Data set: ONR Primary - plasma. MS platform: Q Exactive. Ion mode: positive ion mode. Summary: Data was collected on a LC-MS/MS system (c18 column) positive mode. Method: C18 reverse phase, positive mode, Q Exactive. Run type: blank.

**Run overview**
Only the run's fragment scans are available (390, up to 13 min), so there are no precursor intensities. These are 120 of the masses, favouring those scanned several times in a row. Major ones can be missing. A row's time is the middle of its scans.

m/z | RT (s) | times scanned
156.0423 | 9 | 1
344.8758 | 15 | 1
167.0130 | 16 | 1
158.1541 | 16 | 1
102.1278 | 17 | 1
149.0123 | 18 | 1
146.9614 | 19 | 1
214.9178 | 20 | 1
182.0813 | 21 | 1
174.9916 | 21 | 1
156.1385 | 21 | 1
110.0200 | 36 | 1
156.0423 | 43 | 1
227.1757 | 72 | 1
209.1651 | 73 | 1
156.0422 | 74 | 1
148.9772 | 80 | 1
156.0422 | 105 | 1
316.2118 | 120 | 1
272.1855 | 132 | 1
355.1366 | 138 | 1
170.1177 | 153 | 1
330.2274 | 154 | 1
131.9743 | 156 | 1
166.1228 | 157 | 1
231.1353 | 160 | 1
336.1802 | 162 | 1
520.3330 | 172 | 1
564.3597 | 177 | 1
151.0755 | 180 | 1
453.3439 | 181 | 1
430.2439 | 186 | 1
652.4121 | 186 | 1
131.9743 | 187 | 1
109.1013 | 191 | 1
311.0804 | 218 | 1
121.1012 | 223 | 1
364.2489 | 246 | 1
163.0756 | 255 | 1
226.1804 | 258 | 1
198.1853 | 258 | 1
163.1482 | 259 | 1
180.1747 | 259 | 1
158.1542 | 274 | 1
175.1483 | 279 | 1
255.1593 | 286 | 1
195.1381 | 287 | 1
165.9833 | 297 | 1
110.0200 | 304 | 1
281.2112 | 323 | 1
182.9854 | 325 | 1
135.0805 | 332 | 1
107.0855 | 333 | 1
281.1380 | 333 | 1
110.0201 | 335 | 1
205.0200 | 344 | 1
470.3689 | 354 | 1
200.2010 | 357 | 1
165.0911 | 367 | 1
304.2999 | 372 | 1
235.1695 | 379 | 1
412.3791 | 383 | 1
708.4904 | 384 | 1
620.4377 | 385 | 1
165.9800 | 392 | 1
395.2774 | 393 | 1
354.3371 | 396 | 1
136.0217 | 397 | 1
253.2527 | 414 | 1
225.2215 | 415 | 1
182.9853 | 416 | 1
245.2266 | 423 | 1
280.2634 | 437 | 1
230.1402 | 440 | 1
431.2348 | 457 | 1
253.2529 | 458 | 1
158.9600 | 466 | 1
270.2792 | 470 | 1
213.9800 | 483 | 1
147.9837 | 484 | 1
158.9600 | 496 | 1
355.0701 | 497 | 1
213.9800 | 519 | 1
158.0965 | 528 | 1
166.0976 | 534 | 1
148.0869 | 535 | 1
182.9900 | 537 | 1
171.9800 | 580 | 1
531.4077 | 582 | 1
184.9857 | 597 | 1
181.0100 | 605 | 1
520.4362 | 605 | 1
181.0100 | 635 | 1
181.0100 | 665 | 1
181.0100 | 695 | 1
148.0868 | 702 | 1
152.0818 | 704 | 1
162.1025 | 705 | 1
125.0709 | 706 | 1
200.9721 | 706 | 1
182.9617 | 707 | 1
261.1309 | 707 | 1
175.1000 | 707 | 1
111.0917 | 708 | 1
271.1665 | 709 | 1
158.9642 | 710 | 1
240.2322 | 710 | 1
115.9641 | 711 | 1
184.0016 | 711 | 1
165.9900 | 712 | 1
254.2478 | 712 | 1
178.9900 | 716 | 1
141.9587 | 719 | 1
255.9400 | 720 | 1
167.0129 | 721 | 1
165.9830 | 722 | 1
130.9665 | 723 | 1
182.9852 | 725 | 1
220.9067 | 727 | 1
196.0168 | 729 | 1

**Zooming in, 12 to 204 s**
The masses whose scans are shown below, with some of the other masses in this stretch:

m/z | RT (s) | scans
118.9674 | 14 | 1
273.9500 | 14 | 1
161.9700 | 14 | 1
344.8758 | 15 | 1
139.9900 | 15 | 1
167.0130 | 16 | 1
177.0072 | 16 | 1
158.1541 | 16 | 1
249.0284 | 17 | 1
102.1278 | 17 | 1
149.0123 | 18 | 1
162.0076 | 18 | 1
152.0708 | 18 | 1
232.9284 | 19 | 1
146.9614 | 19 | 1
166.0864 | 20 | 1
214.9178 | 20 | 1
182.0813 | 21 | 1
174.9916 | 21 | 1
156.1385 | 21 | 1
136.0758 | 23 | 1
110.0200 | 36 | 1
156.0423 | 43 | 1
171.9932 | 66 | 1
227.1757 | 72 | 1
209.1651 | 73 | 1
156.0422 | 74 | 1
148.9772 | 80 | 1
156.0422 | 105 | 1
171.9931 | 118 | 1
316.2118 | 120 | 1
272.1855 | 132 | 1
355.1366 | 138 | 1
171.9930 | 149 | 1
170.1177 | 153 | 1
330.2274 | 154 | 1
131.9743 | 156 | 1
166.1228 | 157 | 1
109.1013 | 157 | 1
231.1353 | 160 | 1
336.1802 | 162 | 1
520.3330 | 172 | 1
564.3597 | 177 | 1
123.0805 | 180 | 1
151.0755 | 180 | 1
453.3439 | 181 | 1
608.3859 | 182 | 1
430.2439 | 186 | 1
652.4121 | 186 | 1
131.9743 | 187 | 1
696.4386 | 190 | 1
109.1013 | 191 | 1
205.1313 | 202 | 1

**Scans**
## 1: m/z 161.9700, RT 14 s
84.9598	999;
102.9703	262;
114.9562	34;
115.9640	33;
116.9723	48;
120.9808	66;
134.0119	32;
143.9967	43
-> Reads as inorganic or metal-containing ion. Confidence 0.80.

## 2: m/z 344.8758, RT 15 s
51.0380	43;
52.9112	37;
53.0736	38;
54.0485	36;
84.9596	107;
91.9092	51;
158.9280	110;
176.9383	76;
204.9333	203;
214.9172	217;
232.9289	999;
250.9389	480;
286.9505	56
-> Reads as inorganic or metal-containing ion. Confidence 0.80.

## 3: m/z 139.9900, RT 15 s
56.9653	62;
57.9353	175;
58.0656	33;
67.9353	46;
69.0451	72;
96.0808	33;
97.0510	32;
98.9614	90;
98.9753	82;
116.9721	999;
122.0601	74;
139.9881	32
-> Reads as inorganic or metal-containing ion. Confidence 0.80.

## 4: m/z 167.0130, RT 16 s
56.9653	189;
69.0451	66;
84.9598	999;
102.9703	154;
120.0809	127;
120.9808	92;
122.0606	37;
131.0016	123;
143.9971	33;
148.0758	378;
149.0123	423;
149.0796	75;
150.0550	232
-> No annotation.

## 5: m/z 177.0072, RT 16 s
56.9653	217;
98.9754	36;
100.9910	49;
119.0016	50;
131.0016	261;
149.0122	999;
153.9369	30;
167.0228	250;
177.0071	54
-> Probably not a sample metabolite as such: calcium adduct ion, CaC4H9O5+. Confidence 0.97.

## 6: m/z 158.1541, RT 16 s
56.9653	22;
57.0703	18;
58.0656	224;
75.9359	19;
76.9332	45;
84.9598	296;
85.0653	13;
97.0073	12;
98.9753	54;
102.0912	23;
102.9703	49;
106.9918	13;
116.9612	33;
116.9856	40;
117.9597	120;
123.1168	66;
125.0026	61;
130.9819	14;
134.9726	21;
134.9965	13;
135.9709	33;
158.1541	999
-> Ion C9H20NO+, likely [M+H]+ of C9H19NO; structure open.

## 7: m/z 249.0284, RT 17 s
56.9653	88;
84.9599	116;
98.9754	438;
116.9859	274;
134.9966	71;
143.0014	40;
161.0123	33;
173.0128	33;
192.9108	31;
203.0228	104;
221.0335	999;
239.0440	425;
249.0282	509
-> Probably not a sample metabolite as such: calcium adduct ion, CaC7H13O7+. Confidence 0.95.

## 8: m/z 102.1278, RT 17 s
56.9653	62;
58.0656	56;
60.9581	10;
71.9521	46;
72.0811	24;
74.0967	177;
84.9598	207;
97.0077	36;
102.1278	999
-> The ion is C6H16N+.

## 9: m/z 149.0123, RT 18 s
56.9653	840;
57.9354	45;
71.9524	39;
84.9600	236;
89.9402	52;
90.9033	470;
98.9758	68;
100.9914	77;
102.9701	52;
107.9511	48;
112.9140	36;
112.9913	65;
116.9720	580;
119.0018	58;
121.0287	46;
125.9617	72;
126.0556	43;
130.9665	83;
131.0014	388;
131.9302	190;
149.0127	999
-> Reads as inorganic or metal-containing ion. Confidence 0.80.

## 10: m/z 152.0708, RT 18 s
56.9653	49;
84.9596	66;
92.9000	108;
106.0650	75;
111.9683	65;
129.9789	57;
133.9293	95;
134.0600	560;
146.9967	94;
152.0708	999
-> Ion C8H10NO2+, likely [M+H]+ of C8H9NO2; structure open. Confidence 0.72.
Fragment ions:
- 106.0650 C7H8N+ (loss of CH2O2)
- 134.0600 C8H8NO+ (loss of H2O)
- 152.0708 C8H10NO2+ (precursor)

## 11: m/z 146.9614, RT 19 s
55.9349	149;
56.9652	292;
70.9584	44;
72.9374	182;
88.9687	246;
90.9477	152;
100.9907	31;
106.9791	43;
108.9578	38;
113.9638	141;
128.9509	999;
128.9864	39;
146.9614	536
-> Reads as inorganic or metal-containing ion. Confidence 0.80.

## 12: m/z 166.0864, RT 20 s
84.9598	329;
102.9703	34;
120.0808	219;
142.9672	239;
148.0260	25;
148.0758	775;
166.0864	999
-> Ion C9H12NO2+, likely [M+H]+ of C9H11NO2; structure open. Confidence 0.85.
Candidates for C9H11NO2 [M+H]+, with the chance of each:
- Atrolactamide, CC(O)(C(N)=O)c1ccccc1 (0.14)
- something else (0.86)
Fragment ions:
- 120.0808 C8H10N+ (loss of CH2O2)
- 148.0758 C9H10NO+ (loss of H2O)
- 166.0864 C9H12NO2+ (precursor)

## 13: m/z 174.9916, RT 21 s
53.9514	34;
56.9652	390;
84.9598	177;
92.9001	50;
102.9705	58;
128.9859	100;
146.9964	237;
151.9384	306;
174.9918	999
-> Reads as inorganic or metal-containing ion. Confidence 0.80.

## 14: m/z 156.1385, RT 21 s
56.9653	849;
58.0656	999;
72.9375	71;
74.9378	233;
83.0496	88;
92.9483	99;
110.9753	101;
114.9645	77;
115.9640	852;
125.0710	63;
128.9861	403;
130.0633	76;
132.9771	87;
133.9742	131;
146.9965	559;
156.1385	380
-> Likely Triacetonamine, CC1(C)CC(=O)CC(C)(C)N1 (C9H17NO, [M+H]+). Much of the strong signal is not assigned to this ion.

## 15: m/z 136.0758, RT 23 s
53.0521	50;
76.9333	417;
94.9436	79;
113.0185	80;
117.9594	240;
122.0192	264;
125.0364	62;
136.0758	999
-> The ion is C8H10NO+. A better scan would help confirm this.

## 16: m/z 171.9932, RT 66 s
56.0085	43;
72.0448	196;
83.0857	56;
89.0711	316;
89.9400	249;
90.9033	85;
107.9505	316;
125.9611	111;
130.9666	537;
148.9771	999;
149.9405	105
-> Reads as inorganic or metal-containing ion. Confidence 0.80.

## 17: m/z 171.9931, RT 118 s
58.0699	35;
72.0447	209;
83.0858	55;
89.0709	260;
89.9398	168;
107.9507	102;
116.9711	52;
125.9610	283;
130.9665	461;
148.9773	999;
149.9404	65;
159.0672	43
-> Reads as inorganic or metal-containing ion. Confidence 0.80.

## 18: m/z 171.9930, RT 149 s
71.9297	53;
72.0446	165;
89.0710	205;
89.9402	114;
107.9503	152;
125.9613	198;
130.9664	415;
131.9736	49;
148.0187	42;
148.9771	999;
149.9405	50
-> Reads as inorganic or metal-containing ion. Confidence 0.80.

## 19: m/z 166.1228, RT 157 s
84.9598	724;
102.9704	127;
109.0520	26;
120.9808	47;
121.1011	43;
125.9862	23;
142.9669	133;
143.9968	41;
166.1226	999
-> Best ion formula, uncertain: C10H16NO+.

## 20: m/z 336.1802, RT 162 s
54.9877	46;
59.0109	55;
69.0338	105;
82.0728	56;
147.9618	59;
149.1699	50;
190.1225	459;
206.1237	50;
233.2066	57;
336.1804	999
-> Best ion formula, uncertain: C18H26NO5+. Confidence 0.51.
Fragment ions:
- 69.0338 C4H5O+
- 190.1225 C12H16NO+ (loss of C6H10O4)
- 336.1804 C18H26NO5+ (precursor)

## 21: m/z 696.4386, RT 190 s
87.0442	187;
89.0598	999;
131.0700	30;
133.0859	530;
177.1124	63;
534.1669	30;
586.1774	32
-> Likely HO-PEG15-OH, OCCOCCOCCOCCOCCOCCOCCOCCOCCOCCOCCOCCOCCOCCOCCO (C30H62O16, [M+NH4]+). Confidence 0.89. Class: Organooxygen compounds.
Candidates for C30H62O16 [M+NH4]+, with the chance of each:
- HO-PEG15-OH, OCCOCCOCCOCCOCCOCCOCCOCCOCCOCCOCCOCCOCCOCCOCCO (0.89)
- something else (0.11)
Fragment ions:
- 87.0442 C4H7O2+
- 89.0598 C4H9O2+ (piece *CCOCCO)
- 133.0859 C6H13O3+ (piece *CCOCCOCCO)
- 177.1124 C8H17O4+ (piece *CCOCCOCCOCCO)

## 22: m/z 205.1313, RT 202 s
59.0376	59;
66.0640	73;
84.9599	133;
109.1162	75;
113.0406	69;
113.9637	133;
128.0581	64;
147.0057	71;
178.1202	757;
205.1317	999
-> Best ion formula, uncertain: C10H18N2NaO+. Confidence 0.79.
Fragment ions:
- 178.1202 C9H17NNaO+ (loss of HCN)
- 205.1317 C10H18N2NaO+ (precursor)

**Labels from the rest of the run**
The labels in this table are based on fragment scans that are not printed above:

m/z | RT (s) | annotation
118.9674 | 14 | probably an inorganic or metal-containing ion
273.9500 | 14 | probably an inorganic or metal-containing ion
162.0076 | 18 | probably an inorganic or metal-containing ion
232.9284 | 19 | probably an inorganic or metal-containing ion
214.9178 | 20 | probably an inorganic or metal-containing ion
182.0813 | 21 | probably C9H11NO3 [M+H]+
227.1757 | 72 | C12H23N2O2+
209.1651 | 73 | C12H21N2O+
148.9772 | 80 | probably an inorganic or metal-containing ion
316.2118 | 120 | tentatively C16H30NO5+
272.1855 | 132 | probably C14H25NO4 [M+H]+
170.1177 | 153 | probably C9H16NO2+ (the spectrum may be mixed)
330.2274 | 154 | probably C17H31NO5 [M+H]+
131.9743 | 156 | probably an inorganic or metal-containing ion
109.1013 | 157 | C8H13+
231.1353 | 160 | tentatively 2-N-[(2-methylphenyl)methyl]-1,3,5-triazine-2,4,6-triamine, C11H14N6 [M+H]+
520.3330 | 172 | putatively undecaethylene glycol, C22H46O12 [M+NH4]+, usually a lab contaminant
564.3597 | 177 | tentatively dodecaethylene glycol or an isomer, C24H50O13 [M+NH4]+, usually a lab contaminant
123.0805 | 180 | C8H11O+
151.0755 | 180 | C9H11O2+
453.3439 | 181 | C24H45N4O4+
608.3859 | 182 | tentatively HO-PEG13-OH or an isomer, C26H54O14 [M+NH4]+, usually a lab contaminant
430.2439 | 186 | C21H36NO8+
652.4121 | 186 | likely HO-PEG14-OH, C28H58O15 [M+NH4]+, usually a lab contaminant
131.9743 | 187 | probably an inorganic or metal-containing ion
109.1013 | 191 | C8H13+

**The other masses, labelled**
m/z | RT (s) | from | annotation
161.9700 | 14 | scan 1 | probably an inorganic or metal-containing ion
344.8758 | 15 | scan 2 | probably an inorganic or metal-containing ion
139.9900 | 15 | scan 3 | probably an inorganic or metal-containing ion
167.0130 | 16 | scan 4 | unknown
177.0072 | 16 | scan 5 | probably a calcium adduct ion
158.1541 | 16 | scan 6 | probably C9H19NO [M+H]+
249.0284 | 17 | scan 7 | probably a calcium adduct ion
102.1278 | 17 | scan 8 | probably C6H16N+
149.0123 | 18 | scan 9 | probably an inorganic or metal-containing ion
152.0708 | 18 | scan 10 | probably C8H9NO2 [M+H]+
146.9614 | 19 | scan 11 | probably an inorganic or metal-containing ion
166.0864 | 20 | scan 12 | probably C9H11NO2 [M+H]+
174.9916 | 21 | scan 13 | probably an inorganic or metal-containing ion
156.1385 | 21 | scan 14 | likely Triacetonamine, C9H17NO [M+H]+ (the spectrum may be mixed), usually a lab contaminant
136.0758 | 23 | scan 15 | probably C8H10NO+
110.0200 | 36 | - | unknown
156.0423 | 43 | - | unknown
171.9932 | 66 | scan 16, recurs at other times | probably an inorganic or metal-containing ion (perhaps background, or a peak's tail)
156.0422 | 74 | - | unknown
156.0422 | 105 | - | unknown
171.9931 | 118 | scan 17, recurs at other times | probably an inorganic or metal-containing ion (perhaps background, or a peak's tail)
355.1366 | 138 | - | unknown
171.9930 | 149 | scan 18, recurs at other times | probably an inorganic or metal-containing ion (perhaps background, or a peak's tail)
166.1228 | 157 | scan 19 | tentatively C10H16NO+
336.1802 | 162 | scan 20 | tentatively C18H26NO5+
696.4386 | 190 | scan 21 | likely HO-PEG15-OH, C30H62O16 [M+NH4]+, usually a lab contaminant
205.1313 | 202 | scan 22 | tentatively C10H18N2NaO+